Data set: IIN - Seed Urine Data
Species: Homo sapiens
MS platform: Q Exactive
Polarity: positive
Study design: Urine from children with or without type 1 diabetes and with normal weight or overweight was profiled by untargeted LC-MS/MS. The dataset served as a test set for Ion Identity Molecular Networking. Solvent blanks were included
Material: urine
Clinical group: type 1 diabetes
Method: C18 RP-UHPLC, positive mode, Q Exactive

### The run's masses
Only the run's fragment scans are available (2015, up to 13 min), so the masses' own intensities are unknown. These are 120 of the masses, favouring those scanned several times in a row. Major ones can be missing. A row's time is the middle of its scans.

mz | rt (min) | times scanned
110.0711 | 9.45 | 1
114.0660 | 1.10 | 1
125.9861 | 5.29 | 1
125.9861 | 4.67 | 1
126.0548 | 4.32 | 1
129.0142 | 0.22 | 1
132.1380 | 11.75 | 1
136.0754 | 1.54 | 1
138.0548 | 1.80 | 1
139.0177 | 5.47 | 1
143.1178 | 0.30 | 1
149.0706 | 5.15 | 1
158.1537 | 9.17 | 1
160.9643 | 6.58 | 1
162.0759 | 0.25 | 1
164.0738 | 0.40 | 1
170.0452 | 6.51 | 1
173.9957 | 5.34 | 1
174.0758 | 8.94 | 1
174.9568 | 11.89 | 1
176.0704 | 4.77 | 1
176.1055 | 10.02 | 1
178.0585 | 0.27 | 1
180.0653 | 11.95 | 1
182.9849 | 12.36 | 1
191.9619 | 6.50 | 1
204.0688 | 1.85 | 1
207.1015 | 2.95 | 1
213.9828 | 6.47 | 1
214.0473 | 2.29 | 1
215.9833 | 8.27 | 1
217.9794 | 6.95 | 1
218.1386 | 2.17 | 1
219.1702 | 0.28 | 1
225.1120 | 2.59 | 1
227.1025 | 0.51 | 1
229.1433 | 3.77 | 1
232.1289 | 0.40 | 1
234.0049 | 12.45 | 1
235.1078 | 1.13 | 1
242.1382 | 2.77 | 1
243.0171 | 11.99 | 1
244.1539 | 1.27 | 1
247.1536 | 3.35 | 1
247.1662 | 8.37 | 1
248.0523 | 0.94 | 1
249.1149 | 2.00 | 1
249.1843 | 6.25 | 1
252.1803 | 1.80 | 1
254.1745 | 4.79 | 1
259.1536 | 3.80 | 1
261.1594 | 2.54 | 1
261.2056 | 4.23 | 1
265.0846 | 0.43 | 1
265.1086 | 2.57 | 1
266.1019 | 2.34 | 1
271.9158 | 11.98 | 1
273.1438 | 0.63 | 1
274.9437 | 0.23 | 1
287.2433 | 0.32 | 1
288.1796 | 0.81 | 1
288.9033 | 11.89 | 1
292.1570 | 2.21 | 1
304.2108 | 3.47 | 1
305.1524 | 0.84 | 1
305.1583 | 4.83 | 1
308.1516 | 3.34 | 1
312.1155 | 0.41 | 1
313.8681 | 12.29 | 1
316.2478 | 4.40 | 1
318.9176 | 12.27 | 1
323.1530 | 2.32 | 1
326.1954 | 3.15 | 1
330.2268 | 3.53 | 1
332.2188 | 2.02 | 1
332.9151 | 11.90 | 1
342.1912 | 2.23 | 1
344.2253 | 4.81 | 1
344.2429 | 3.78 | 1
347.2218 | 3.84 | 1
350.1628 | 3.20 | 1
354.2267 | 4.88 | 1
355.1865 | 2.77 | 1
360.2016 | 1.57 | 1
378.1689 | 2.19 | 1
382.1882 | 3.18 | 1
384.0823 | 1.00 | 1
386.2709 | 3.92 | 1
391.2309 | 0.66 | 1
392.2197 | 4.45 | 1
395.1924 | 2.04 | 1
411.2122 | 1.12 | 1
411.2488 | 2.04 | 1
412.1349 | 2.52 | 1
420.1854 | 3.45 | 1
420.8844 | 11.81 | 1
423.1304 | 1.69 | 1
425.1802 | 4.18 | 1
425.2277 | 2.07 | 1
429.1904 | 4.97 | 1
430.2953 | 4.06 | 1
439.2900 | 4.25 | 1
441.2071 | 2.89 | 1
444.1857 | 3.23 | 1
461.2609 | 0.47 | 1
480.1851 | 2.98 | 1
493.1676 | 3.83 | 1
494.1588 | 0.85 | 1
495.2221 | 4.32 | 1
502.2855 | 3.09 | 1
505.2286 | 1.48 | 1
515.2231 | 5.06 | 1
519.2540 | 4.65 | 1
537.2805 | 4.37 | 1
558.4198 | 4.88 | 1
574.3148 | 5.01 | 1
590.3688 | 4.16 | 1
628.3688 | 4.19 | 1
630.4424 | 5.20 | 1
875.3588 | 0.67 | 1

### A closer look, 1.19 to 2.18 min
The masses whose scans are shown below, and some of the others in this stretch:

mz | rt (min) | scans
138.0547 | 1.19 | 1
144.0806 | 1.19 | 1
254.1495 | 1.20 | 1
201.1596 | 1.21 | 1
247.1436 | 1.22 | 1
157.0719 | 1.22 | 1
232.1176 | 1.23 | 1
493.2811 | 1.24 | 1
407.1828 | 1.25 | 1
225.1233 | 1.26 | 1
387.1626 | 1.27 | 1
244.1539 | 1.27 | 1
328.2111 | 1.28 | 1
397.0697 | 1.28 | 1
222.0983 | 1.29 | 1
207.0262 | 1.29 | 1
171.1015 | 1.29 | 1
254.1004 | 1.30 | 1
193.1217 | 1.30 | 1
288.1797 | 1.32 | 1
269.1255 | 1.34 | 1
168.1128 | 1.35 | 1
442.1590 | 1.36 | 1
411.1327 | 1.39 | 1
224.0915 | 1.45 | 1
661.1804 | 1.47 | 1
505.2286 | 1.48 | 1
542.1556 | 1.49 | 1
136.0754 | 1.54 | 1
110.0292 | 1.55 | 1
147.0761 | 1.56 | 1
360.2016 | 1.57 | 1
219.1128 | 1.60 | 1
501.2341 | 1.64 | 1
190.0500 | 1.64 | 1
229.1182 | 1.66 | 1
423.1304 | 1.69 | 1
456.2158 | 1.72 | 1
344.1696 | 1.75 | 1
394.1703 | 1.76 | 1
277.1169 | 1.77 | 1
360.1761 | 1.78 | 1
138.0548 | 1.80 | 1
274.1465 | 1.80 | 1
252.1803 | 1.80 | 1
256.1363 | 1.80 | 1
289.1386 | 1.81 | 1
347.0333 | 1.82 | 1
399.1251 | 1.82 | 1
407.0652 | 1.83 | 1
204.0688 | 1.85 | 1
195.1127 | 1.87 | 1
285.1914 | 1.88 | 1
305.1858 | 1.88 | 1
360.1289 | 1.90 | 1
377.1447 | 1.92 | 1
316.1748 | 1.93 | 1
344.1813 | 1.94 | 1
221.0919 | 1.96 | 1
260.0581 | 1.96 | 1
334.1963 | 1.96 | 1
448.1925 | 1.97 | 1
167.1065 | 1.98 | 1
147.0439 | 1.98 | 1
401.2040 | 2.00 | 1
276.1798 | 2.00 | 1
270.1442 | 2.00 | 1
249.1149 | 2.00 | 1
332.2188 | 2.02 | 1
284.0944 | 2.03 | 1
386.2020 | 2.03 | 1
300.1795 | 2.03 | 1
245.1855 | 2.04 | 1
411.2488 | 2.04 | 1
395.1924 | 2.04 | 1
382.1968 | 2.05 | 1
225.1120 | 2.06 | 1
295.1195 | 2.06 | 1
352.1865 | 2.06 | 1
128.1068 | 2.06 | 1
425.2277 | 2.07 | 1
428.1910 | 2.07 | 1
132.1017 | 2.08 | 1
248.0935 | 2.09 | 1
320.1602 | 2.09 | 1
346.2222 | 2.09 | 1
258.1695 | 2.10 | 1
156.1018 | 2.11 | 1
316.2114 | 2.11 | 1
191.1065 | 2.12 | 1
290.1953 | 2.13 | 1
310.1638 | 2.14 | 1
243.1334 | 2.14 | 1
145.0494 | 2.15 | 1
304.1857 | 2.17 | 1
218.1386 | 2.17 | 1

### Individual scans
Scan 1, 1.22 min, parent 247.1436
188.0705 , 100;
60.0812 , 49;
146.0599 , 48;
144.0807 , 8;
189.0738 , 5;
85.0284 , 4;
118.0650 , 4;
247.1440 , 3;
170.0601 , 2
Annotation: [M+H]+, C14H18N2O2, C[N+](C)(C)C(Cc1c[nH]c2ccccc12)C(=O)[O-], Hypaphorine [level 2]. (Organic acids and derivatives > Carboxylic acids and derivatives).
Assigned peaks:
60.0812 = C3H10N+ protonated trimethylamine
118.0650 = C8H8N+ from *c1c[nH]c2ccccc12
144.0807 = C10H10N+
146.0599 = C9H8NO+
170.0601 = C11H8NO+
188.0705 = C11H10NO2+ (C3H9N lost)
247.1440 = C14H19N2O2+ (precursor)

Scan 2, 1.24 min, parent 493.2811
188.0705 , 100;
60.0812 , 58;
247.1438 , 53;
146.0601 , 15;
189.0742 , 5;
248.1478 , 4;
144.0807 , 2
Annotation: Appears at about the same time as scan 1, and the two masses fit one molecule, C14H18N2O2, as [M+H]+ there and [2M+H]+ here. So this ion is probably C28H37N4O4+.
Assigned peaks:
60.0812 = C3H10N+
146.0601 = C9H8NO+
188.0705 = C11H10NO2+
247.1438 = C14H19N2O2+

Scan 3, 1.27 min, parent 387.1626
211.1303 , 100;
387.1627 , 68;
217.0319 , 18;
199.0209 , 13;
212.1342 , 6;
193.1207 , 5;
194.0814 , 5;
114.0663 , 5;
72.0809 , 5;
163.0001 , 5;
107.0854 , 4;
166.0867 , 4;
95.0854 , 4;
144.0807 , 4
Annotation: Likely formula C16H28O9 ([M+Na]+, ion C16H28NaO9+). (p = 0.94).
Assigned peaks:
95.0854 = C7H11+
107.0854 = C8H11+
193.1207 = C10H18NaO2+
199.0209 = C6H8NaO6+
211.1303 = C10H20NaO3+
217.0319 = C6H10NaO7+
387.1627 = C16H28NaO9+ (precursor)

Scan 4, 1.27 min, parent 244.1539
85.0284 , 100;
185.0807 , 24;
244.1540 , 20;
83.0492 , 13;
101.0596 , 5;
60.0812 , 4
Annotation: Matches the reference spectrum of CAR 5:1: C12H22NO4, ion [M]+. Belongs to acylcarnitine.
Assigned peaks:
60.0812 = C3H10N+
83.0492 = C5H7O+
85.0284 = C4H5O2+
101.0596 = C5H9O2+
185.0807 = C9H13O4+ (C3H9N lost)
244.1540 = C12H22NO4+ (precursor)

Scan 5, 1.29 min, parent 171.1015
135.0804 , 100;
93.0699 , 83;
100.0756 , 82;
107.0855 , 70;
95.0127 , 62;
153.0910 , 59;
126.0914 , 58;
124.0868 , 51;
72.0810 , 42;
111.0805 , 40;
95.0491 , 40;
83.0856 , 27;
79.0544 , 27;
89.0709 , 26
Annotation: Mass differences fit H2O to 153.0910, 2 H2O to 135.0804, C2H4O2 to 111.0805, CH2O2 + H2O to 107.0855. Small ions: 126.0914 C7H12NO+, 124.0868 C6H10N3+, 111.0805 C7H11O+, 107.0855 C8H11+, 100.0756 C5H10NO+, 95.0491 C6H7O+, 93.0699 C7H9+, 83.0856 C6H11+, 79.0544 C6H7+. No formula scored well. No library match.

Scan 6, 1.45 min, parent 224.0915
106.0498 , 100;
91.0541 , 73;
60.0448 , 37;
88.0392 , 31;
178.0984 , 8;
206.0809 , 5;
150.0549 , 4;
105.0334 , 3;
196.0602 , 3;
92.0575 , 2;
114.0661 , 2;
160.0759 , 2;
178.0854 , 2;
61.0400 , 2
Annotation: Ion formula C11H14NO4+; adduct and structure open. (p = 1.00). Likely class: Carboxylic acids and derivatives.
Assigned peaks:
60.0448 = C2H6NO+
88.0392 = C3H6NO2+
91.0541 = C7H7+
106.0498 = C3H8NO3+
150.0549 = C8H8NO2+ (C3H6O2 lost)
206.0809 = C11H12NO3+ (H2O lost)

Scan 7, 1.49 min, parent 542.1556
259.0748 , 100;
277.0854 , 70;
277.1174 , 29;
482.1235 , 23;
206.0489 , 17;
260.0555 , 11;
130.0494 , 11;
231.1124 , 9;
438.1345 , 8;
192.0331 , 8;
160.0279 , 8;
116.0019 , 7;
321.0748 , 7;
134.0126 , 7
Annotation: Small ions: 130.0494 C5H8NO3+. Formula candidates: C24H29N3NaO8S+ 0.14. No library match.

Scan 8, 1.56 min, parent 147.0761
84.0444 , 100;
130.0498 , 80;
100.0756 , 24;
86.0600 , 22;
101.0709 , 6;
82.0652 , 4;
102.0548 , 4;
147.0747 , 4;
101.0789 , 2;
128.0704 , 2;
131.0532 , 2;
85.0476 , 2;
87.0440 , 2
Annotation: Ion formula C5H11N2O3+; adduct and structure open. (p = 1.00). Likely class: Carboxylic acids and derivatives.
Assigned peaks:
84.0444 = C4H6NO+ (CH5NO2 lost)
86.0600 = C4H8NO+ (CH3NO2 lost)
101.0709 = C4H9N2O+ (CH2O2 lost)
102.0548 = C4H8NO2+ (CH3NO lost)
130.0498 = C5H8NO3+ (NH3 lost)
147.0747 = C5H11N2O3+ (precursor)

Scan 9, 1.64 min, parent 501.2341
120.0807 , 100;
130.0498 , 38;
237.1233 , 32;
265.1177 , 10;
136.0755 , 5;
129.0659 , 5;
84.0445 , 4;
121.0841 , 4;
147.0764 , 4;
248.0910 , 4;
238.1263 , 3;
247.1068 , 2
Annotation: Small ions: 136.0755 C8H10NO+, 130.0498 C5H8NO3+, 120.0807 C8H10N+. Formula candidates: C25H33N4O7+ 0.17. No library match.

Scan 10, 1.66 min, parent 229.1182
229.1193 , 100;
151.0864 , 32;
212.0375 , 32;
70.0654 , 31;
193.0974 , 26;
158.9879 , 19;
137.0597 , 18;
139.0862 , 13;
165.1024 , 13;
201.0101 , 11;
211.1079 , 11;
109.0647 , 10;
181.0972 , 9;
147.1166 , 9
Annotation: Likely formula C10H16N2O4 ([M+H]+, ion C10H17N2O4+). (p = 0.84).
Assigned peaks:
70.0654 = C4H8N+
109.0647 = C7H9O+
137.0597 = C8H9O2+ (C2H8N2O2 lost)
139.0862 = C7H11N2O+ (C3H6O3 lost)
151.0864 = C8H11N2O+ (C2H6O3 lost)
165.1024 = C9H13N2O+ (CH2O2 + H2O lost)
181.0972 = C9H13N2O2+ (CH4O2 lost)
193.0974 = C10H13N2O2+ (2 H2O lost)
211.1079 = C10H15N2O3+ (H2O lost)
229.1193 = C10H17N2O4+ (precursor)

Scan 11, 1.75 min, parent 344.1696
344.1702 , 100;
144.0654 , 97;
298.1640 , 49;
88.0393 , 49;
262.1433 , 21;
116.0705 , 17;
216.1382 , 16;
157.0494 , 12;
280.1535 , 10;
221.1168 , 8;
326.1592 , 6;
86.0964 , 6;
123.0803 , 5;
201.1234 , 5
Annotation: Likely formula C16H25NO7 ([M+H]+, ion C16H26NO7+). (p = 0.91). Likely class: Carboxylic acids and derivatives.
Assigned peaks:
86.0964 = C5H12N+
88.0393 = C3H6NO2+
116.0705 = C5H10NO2+
123.0803 = C8H11O+
144.0654 = C6H10NO3+
157.0494 = C7H9O4+
216.1382 = C14H18NO+
221.1168 = C13H17O3+
262.1433 = C15H20NO3+
280.1535 = C15H22NO4+ (CH2O2 + H2O lost)
298.1640 = C15H24NO5+ (CH2O2 lost)
326.1592 = C16H24NO6+ (H2O lost)
344.1702 = C16H26NO7+ (precursor)

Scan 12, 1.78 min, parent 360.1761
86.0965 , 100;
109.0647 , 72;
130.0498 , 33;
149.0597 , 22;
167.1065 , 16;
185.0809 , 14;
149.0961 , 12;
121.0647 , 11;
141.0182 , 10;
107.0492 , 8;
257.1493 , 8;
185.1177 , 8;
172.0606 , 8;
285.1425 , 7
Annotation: Likely formula C15H25N3O7 ([M+H]+, ion C15H26N3O7+). (p = 0.92).
Assigned peaks:
86.0965 = C5H12N+
107.0492 = C7H7O+
109.0647 = C7H9O+
121.0647 = C8H9O+
130.0498 = C5H8NO3+
141.0182 = C6H5O4+
149.0597 = C9H9O2+
149.0961 = C10H13O+
167.1065 = C10H15O2+
172.0606 = C7H10NO4+
185.0809 = C9H13O4+
185.1177 = C10H17O3+
257.1493 = C12H21N2O4+
Possible structures for C15H25N3O7 [M+H]+ (probability):
0.12 CC(=O)NC(CCC(=O)NC(CC(C)C)C(=O)NCC(=O)O)C(=O)O (in silico)
0.88 other

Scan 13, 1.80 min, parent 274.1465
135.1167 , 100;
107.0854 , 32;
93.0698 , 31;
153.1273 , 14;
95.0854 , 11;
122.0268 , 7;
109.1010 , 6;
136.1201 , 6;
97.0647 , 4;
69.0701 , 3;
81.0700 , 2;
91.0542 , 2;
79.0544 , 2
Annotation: Ion formula C13H24NO3S+; adduct and structure open. (p = 0.99).
Assigned peaks:
93.0698 = C7H9+
95.0854 = C7H11+
97.0647 = C6H9O+
107.0854 = C8H11+
109.1010 = C8H13+
122.0268 = C3H8NO2S+
135.1167 = C10H15+
153.1273 = C10H17O+

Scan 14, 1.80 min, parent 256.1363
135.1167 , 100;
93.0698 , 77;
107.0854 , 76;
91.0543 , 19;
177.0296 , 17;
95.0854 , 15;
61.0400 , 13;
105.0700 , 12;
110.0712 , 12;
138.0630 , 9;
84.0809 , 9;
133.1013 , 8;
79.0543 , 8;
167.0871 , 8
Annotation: Best ion formula, uncertain: C13H22NO2S+. (p = 0.78).
Assigned peaks:
79.0543 = C6H7+
84.0809 = C5H10N+
91.0543 = C7H7+
93.0698 = C7H9+
95.0854 = C7H11+
105.0700 = C8H9+
107.0854 = C8H11+
133.1013 = C10H13+
135.1167 = C10H15+

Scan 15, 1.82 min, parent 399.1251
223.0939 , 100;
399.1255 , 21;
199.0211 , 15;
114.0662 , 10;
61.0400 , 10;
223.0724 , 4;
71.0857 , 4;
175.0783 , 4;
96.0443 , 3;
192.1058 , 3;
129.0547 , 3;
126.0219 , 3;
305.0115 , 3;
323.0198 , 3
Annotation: Likely formula C16H24O10 ([M+Na]+, ion C16H24NaO10+). (p = 0.92).
Assigned peaks:
199.0211 = C6H8NaO6+
223.0939 = C10H16NaO4+
399.1255 = C16H24NaO10+ (precursor)

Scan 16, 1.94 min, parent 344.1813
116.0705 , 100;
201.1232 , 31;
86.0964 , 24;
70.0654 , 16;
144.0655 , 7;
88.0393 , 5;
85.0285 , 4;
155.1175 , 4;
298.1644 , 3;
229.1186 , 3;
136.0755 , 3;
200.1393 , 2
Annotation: [M+H]+ of C15H25N3O6; a weak lead is Asp-Ile-Pro, CCC(C)C(NC(=O)C(N)CC(=O)O)C(=O)N1CCCC1C(=O)O or something close to it. (p = 0.56). Likely class: Carboxylic acids and derivatives.
Assigned peaks:
70.0654 = C4H8N+
86.0964 = C5H12N+
88.0393 = C3H6NO2+
116.0705 = C5H10NO2+
144.0655 = C6H10NO3+
201.1232 = C9H17N2O3+

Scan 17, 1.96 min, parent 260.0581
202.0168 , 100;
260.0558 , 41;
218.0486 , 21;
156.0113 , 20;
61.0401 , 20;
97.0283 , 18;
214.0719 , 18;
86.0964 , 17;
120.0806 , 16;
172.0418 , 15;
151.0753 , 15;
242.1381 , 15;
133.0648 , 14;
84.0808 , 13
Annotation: Likely formula C10H13NO5S ([M+H]+, ion C10H14NO5S+). (p = 0.79). Likely class: Carboxylic acids and derivatives.
Assigned peaks:
84.0808 = C5H10N+
97.0283 = C5H5O2+
120.0806 = C8H10N+
133.0648 = C9H9O+
151.0753 = C9H11O2+
156.0113 = C6H6NO2S+
172.0418 = C7H10NO2S+ (C3H4O3 lost)
202.0168 = C7H8NO4S+ (C3H6O lost)
218.0486 = C8H12NO4S+ (C2H2O lost)
260.0558 = C10H14NO5S+ (precursor)

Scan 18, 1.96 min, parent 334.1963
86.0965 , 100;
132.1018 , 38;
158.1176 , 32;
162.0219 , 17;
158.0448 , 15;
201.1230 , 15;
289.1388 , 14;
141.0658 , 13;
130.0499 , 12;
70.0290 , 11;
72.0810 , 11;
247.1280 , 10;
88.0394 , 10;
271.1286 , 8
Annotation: Mass differences fit C2H7N to 289.1388. Small ions: 158.1176 C8H16NO2+, 158.0448 C6H8NO4+, 141.0658 C6H9N2O2+, 132.1018 C6H14NO2+, 130.0499 C5H8NO3+, 88.0394 C3H6NO2+, 86.0965 C5H12N+, 72.0810 C4H10N+, 70.0290 C3H4NO+. Formula candidates: C14H28N3O6+ 0.40; C16H33NO2PS+ 0.11. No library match.

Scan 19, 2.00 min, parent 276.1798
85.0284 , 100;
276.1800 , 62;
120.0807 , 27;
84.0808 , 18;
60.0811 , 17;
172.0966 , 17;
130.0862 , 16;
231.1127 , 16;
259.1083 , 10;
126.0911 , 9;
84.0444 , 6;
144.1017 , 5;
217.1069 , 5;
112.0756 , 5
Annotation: Level 3: CAR 6:0;O | C13H25NO5 | [M+H]+.
Assigned peaks:
60.0811 = C3H10N+
84.0444 = C4H6NO+
84.0808 = C5H10N+
85.0284 = C4H5O2+
112.0756 = C6H10NO+
120.0807 = C8H10N+
126.0911 = C7H12NO+
130.0862 = C6H12NO2+
144.1017 = C7H14NO2+
172.0966 = C8H14NO3+
217.1069 = C10H17O5+ (C3H9N lost)
276.1800 = C13H26NO5+ (precursor)

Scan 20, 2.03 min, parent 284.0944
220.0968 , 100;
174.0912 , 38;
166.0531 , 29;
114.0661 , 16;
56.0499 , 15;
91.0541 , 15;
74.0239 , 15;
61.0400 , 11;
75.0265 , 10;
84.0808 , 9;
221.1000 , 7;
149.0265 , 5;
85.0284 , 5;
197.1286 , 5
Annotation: Likely formula C13H17NO4S ([M+H]+, ion C13H18NO4S+). (p = 0.98). Likely class: Carboxylic acids and derivatives.
Assigned peaks:
56.0499 = C3H6N+
74.0239 = C2H4NO2+
75.0265 = C3H7S+
84.0808 = C5H10N+
85.0284 = C4H5O2+
91.0541 = C7H7+
149.0265 = C5H9O3S+
166.0531 = C5H12NO3S+
174.0912 = C11H12NO+
220.0968 = C12H14NO3+ (CH4OS lost)
Possible structures for C13H17NO4S [M+H]+ (probability):
0.22 4-methylsulfinyl-2-[(2-phenylacetyl)amino]butanoic acid, CS(=O)CCC(NC(=O)Cc1ccccc1)C(=O)O (in silico)
0.78 other

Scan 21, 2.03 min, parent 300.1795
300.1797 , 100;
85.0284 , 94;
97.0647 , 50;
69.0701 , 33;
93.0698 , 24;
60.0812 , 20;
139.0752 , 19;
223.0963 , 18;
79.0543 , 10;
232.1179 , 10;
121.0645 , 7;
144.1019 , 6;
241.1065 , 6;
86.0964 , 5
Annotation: [M+H]+ of CAR 8:2;O, C15H25NO5 (rule-based lipid annotation).
Assigned peaks:
60.0812 = C3H10N+
69.0701 = C5H9+
79.0543 = C6H7+
85.0284 = C4H5O2+
86.0964 = C5H12N+
93.0698 = C7H9+
97.0647 = C6H9O+
121.0645 = C8H9O+
139.0752 = C8H11O2+
144.1019 = C7H14NO2+
223.0963 = C12H15O4+
232.1179 = C10H18NO5+ (C5H8 lost)
241.1065 = C12H17O5+ (C3H9N lost)
300.1797 = C15H26NO5+ (precursor)

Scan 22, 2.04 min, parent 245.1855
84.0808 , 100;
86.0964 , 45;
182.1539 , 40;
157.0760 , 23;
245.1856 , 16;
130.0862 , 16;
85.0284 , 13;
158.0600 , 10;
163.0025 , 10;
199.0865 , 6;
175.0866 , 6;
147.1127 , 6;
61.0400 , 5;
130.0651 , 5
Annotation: Likely formula C12H24N2O3 ([M+H]+, ion C12H25N2O3+). (p = 0.94). Likely class: Carboxylic acids and derivatives.
Assigned peaks:
84.0808 = C5H10N+
85.0284 = C4H5O2+
86.0964 = C5H12N+
130.0651 = C9H8N+
130.0862 = C6H12NO2+
147.1127 = C6H15N2O2+ (C6H10O lost)
182.1539 = C11H20NO+ (CH5NO2 lost)
245.1856 = C12H25N2O3+ (precursor)

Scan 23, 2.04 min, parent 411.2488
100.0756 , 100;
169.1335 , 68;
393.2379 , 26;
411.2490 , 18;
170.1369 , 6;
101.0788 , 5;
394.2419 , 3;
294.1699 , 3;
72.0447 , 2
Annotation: Best ion formula, uncertain: C21H35N2O6+. (p = 0.53).
Assigned peaks:
100.0756 = C5H10NO+
169.1335 = C9H17N2O+
393.2379 = C21H33N2O5+ (H2O lost)
411.2490 = C21H35N2O6+ (precursor)

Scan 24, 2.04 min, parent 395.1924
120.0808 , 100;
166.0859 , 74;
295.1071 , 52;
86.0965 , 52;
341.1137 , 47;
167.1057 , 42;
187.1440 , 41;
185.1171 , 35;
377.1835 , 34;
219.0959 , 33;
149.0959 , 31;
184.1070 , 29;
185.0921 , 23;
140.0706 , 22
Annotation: Best ion formula, uncertain: C18H27N4O6+. (p = 0.59).
Assigned peaks:
86.0965 = C5H12N+
120.0808 = C8H10N+
140.0706 = C7H10NO2+
149.0959 = C10H13O+
166.0859 = C9H12NO2+
167.1057 = C10H15O2+
184.1070 = C8H14N3O2+
185.0921 = C8H13N2O3+
185.1171 = C10H17O3+
187.1440 = C9H19N2O2+
295.1071 = C17H15N2O3+
Possible structures for C18H26N4O6 [M+H]+ (probability):
0.15 Thr-Gln-Phe, CC(O)C(N)C(=O)NC(CCC(N)=O)C(=O)NC(Cc1ccccc1)C(=O)O
0.11 Gln-Thr-Phe, CC(O)C(NC(=O)C(N)CCC(N)=O)C(=O)NC(Cc1ccccc1)C(=O)O
0.74 other

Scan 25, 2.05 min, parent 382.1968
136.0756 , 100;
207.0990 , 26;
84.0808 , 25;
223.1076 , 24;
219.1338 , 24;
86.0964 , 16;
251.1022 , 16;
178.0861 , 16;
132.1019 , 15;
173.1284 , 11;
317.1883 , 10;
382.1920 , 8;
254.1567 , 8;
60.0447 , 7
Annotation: Likely formula C18H27N3O6 ([M+H]+, ion C18H28N3O6+). (p = 0.95).
Assigned peaks:
60.0447 = C2H6NO+
84.0808 = C5H10N+
86.0964 = C5H12N+
132.1019 = C6H14NO2+
136.0756 = C8H10NO+
173.1284 = C8H17N2O2+
178.0861 = C10H12NO2+
219.1338 = C9H19N2O4+
223.1076 = C11H15N2O3+
251.1022 = C12H15N2O4+

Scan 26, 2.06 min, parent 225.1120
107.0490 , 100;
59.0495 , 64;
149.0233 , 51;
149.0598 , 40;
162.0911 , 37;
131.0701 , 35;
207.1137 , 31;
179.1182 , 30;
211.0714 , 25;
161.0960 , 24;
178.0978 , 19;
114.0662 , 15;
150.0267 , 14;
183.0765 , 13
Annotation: Likely formula C12H16O4 ([M+H]+, ion C12H17O4+). (p = 0.98).
Assigned peaks:
59.0495 = C3H7O+
107.0490 = C7H7O+
131.0701 = C6H11O3+ (C6H6O lost)
149.0598 = C9H9O2+ (C3H8O2 lost)
161.0960 = C11H13O+ (CH2O2 + H2O lost)
178.0978 = C11H14O2+•

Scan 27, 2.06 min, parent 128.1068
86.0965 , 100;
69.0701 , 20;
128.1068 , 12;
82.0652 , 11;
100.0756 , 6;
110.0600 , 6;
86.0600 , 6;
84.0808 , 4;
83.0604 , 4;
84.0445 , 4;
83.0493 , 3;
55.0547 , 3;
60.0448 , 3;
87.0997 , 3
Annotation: Ion formula C7H14NO+; adduct and structure open. (p = 1.00).
Assigned peaks:
69.0701 = C5H9+ (C2H5NO lost)
82.0652 = C5H8N+ (C2H6O lost)
84.0808 = C5H10N+ (C2H4O lost)
86.0600 = C4H8NO+ (C3H6 lost)
86.0965 = C5H12N+ (C2H2O lost)
100.0756 = C5H10NO+ (C2H4 lost)
128.1068 = C7H14NO+ (precursor)
Possible structures (probability):
0.24 3-Amino-5-methylhexanoic acid, CC(C)CC(N)CC(=O)O as [M+H-H2O]+
0.05 4-butylazetidin-2-one, CCCCC1CC(=O)N1 as [M+H]+
0.04 3-Amino-4-methylhexanoic acid, CCC(C)C(N)CC(=O)O as [M+H-H2O]+
0.03 4-(2-methylpropyl)azetidin-2-one, CC(C)CC1CC(=O)N1 as [M+H]+
0.64 other

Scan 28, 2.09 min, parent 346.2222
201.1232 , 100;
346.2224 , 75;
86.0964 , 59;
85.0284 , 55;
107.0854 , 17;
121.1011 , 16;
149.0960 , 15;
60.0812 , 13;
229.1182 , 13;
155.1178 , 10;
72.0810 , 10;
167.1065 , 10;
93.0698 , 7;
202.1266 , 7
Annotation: [M+H]+ of CAR 10:1;O2, C17H31NO6 (rule-based lipid annotation). The places of the oxygens and of any double bond are not determined.
Assigned peaks:
60.0812 = C3H10N+
72.0810 = C4H10N+
85.0284 = C4H5O2+
86.0964 = C5H12N+
93.0698 = C7H9+
107.0854 = C8H11+
121.1011 = C9H13+
149.0960 = C10H13O+
167.1065 = C10H15O2+
346.2224 = C17H32NO6+ (precursor)

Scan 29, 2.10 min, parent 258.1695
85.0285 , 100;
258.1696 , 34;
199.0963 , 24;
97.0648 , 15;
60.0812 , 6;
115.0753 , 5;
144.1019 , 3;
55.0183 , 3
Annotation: Level 3: CAR 6:1 | C13H23NO4 | [M+H]+.
Assigned peaks:
60.0812 = C3H10N+
85.0285 = C4H5O2+
97.0648 = C6H9O+
115.0753 = C6H11O2+
199.0963 = C10H15O4+ (C3H9N lost)
258.1696 = C13H24NO4+ (precursor)

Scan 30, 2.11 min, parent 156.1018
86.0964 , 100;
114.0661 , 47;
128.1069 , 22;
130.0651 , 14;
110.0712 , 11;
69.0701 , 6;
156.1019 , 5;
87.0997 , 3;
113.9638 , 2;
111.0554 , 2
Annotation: Ion formula C8H14NO2+; adduct and structure open. (p = 1.00).
Assigned peaks:
69.0701 = C5H9+ (C3H5NO2 lost)
86.0964 = C5H12N+ (C3H2O2 lost)
128.1069 = C7H14NO+ (CO lost)
156.1019 = C8H14NO2+ (precursor)
Possible structures (probability):
0.12 N-Acetyl-allo-isoleucine, CCC(C)C(NC(C)=O)C(=O)O as [M+H-H2O]+
0.07 4-butyl-2-methyl-4H-1,3-oxazol-5-one, CCCCC1N=C(C)OC1=O as [M+H]+
0.06 N-acetyl-l-leucine, CC(=O)NC(CC(C)C)C(=O)O as [M+H-H2O]+
0.05 4-[(2S)-butan-2-yl]-2-methyl-4H-1,3-oxazol-5-one, CCC(C)C1N=C(C)OC1=O as [M+H]+
0.04 2-methyl-4-(2-methylpropyl)-4H-1,3-oxazol-5-one, CC1=NC(CC(C)C)C(=O)O1 as [M+H]+
0.66 other

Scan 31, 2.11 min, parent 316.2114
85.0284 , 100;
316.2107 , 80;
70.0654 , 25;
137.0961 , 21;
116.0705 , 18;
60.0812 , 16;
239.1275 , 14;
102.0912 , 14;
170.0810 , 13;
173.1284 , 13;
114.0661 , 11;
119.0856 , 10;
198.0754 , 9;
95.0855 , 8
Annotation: Fragments are those of a acylcarnitine. Mass fits CAR 9:1;O, C16H29NO5, as [M+H]+.
Assigned peaks:
60.0812 = C3H10N+
70.0654 = C4H8N+
85.0284 = C4H5O2+
95.0855 = C7H11+
102.0912 = C5H12NO+
116.0705 = C5H10NO2+
119.0856 = C9H11+
137.0961 = C9H13O+
170.0810 = C8H12NO3+
239.1275 = C13H19O4+
316.2107 = C16H30NO5+ (precursor)

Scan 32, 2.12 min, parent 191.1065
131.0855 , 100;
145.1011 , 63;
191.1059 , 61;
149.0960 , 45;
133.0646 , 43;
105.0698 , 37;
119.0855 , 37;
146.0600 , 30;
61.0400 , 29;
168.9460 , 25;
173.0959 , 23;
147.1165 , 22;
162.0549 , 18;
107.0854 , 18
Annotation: Ion formula C12H15O2+; adduct and structure open. (p = 1.00).
Assigned peaks:
105.0698 = C8H9+ (C4H6O2 lost)
107.0854 = C8H11+ (C4H4O2 lost)
119.0855 = C9H11+ (C3H4O2 lost)
131.0855 = C10H11+ (C2H4O2 lost)
133.0646 = C9H9O+ (C3H6O lost)
145.1011 = C11H13+ (CH2O2 lost)
147.1165 = C11H15+ (CO2 lost)
149.0960 = C10H13O+ (C2H2O lost)
173.0959 = C12H13O+ (H2O lost)
191.1059 = C12H15O2+ (precursor)

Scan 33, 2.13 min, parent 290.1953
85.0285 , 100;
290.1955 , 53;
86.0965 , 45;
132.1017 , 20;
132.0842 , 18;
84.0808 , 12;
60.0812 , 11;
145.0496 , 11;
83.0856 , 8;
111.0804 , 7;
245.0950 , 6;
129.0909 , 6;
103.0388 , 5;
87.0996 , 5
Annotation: Lipid: CAR 7:0;O (C14H27NO5, [M+H]+).
Assigned peaks:
60.0812 = C3H10N+
83.0856 = C6H11+
84.0808 = C5H10N+
85.0285 = C4H5O2+
86.0965 = C5H12N+
103.0388 = C4H7O3+
111.0804 = C7H11O+
129.0909 = C7H13O2+
132.1017 = C6H14NO2+
145.0496 = C6H9O4+
290.1955 = C14H28NO5+ (precursor)

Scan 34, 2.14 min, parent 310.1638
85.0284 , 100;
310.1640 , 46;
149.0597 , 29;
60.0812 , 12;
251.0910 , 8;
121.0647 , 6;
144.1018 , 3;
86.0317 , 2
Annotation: Ion formula C16H24NO5+; adduct and structure open. (p = 0.94). Likely class: Fatty Acyls.
Assigned peaks:
60.0812 = C3H10N+
85.0284 = C4H5O2+
121.0647 = C8H9O+
149.0597 = C9H9O2+
251.0910 = C13H15O5+ (C3H9N lost)
310.1640 = C16H24NO5+ (precursor)

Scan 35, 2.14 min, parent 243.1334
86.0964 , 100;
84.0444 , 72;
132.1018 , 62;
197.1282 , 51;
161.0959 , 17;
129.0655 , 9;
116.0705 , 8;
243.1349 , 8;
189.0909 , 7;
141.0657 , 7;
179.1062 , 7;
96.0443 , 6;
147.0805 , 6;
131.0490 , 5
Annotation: Level 3: related to the [M+H]+ ion of Pyroglutamylvaline, CC(C)C(NC(=O)C1CCC(=O)N1)C(=O)O, with +CH2 (+14.0157 Da). That gives C11H18N2O4 ([M+H]+). The formula is firmer than the structure.
Assigned peaks:
84.0444 = C4H6NO+
86.0964 = C5H12N+
116.0705 = C5H10NO2+
129.0655 = C5H9N2O2+
132.1018 = C6H14NO2+
197.1282 = C10H17N2O2+ (CH2O2 lost)
243.1349 = C11H19N2O4+ (precursor)

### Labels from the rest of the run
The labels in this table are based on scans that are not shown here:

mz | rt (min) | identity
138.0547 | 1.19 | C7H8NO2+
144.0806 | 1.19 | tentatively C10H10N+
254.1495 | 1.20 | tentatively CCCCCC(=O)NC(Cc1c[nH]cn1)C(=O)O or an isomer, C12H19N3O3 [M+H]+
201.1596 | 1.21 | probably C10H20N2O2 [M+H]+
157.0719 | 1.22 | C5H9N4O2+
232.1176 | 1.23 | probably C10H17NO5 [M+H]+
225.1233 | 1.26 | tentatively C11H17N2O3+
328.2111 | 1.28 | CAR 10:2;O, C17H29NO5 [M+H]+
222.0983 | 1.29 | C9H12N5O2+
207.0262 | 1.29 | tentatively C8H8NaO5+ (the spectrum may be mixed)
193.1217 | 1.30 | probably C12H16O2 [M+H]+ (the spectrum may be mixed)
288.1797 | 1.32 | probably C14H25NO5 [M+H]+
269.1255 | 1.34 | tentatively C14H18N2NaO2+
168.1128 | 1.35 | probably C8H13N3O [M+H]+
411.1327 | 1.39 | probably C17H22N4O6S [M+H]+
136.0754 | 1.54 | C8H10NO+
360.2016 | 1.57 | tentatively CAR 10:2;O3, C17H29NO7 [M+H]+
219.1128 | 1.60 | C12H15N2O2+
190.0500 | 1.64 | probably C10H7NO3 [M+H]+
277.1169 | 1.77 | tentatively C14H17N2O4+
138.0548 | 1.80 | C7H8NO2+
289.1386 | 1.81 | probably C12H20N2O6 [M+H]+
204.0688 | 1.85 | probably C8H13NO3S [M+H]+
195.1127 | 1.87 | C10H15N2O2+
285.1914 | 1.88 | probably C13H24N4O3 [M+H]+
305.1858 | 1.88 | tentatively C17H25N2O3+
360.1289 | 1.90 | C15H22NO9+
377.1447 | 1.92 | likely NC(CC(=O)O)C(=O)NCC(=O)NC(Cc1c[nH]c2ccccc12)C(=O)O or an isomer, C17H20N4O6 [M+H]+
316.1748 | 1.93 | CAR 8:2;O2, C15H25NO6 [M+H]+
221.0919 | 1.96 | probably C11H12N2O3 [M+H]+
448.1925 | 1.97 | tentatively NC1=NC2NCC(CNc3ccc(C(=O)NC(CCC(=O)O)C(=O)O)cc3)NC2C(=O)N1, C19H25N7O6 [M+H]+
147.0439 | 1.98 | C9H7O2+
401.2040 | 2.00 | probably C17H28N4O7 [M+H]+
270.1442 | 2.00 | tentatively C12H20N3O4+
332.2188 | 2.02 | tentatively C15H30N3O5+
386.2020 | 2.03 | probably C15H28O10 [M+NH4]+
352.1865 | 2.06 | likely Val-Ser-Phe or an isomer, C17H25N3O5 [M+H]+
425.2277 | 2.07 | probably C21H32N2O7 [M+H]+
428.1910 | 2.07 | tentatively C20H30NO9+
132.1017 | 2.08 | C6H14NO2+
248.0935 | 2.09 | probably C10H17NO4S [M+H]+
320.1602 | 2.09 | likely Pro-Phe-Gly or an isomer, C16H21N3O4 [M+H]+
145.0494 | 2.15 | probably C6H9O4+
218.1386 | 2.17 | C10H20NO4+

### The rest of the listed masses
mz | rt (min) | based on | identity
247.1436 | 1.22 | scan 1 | putatively Hypaphorine, C14H18N2O2 [M+H]+
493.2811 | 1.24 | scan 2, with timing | probably [2M+H]+ of the molecule that gives 247.1436 (putatively Hypaphorine)
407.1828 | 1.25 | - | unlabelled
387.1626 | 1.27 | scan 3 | probably C16H28O9 [M+Na]+
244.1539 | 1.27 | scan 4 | putatively CAR 5:1, C12H22NO4 [M]+
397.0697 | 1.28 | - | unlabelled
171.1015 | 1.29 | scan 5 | unlabelled
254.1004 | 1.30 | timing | probably [M+Na]+ of the molecule that gives 232.1176 (C10H17NO5)
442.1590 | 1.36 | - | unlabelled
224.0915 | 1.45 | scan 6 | C11H14NO4+
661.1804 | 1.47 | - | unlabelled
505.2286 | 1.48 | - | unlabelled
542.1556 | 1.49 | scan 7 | unlabelled
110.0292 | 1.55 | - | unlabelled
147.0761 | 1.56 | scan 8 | C5H11N2O3+
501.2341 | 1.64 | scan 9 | unlabelled
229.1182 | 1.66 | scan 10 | probably C10H16N2O4 [M+H]+
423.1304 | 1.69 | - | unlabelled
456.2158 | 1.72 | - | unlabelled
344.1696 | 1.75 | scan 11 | probably C16H25NO7 [M+H]+
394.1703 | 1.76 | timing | probably [M+NH4]+ of the molecule that gives 399.1251 (C16H24O10)
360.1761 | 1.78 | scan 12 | probably C15H25N3O7 [M+H]+
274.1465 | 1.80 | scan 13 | C13H24NO3S+
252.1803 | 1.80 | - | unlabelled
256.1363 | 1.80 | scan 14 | tentatively C13H22NO2S+
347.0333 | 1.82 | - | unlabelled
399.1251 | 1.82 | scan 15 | probably C16H24O10 [M+Na]+
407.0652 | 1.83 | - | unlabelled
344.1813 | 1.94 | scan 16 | tentatively Asp-Ile-Pro or an isomer, C15H25N3O6 [M+H]+
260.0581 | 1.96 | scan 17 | probably C10H13NO5S [M+H]+
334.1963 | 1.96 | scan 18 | unlabelled
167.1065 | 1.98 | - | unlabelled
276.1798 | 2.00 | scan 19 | CAR 6:0;O, C13H25NO5 [M+H]+
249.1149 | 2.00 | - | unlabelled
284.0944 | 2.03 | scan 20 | probably C13H17NO4S [M+H]+
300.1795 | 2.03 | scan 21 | CAR 8:2;O, C15H25NO5 [M+H]+
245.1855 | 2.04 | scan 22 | probably C12H24N2O3 [M+H]+
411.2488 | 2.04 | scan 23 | tentatively C21H35N2O6+
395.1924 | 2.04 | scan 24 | tentatively C18H27N4O6+
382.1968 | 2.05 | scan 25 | probably C18H27N3O6 [M+H]+
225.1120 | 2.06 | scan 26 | probably C12H16O4 [M+H]+
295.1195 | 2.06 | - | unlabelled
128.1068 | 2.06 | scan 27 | C7H14NO+
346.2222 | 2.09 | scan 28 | CAR 10:1;O2, C17H31NO6 [M+H]+
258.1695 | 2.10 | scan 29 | CAR 6:1, C13H23NO4 [M+H]+
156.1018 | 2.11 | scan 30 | C8H14NO2+
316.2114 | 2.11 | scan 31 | CAR 9:1;O, C16H29NO5 [M+H]+
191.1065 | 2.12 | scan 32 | C12H15O2+
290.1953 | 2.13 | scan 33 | CAR 7:0;O, C14H27NO5 [M+H]+
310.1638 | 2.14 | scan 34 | C16H24NO5+
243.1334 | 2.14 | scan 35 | probably C11H18N2O4 [M+H]+
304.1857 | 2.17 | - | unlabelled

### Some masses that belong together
- At 1.22 min, 2 masses probably come from one molecule, putatively Hypaphorine (C14H18N2O2): 247.1436 [M+H]+ and 493.2811 [2M+H]+.
- At 1.23 min, 2 masses probably come from one molecule, C10H17NO5: 232.1176 [M+H]+ and 254.1004 [M+Na]+.
- At 1.82 min, 2 masses probably come from one molecule, C16H24O10: 399.1251 [M+Na]+ and 394.1703 [M+NH4]+.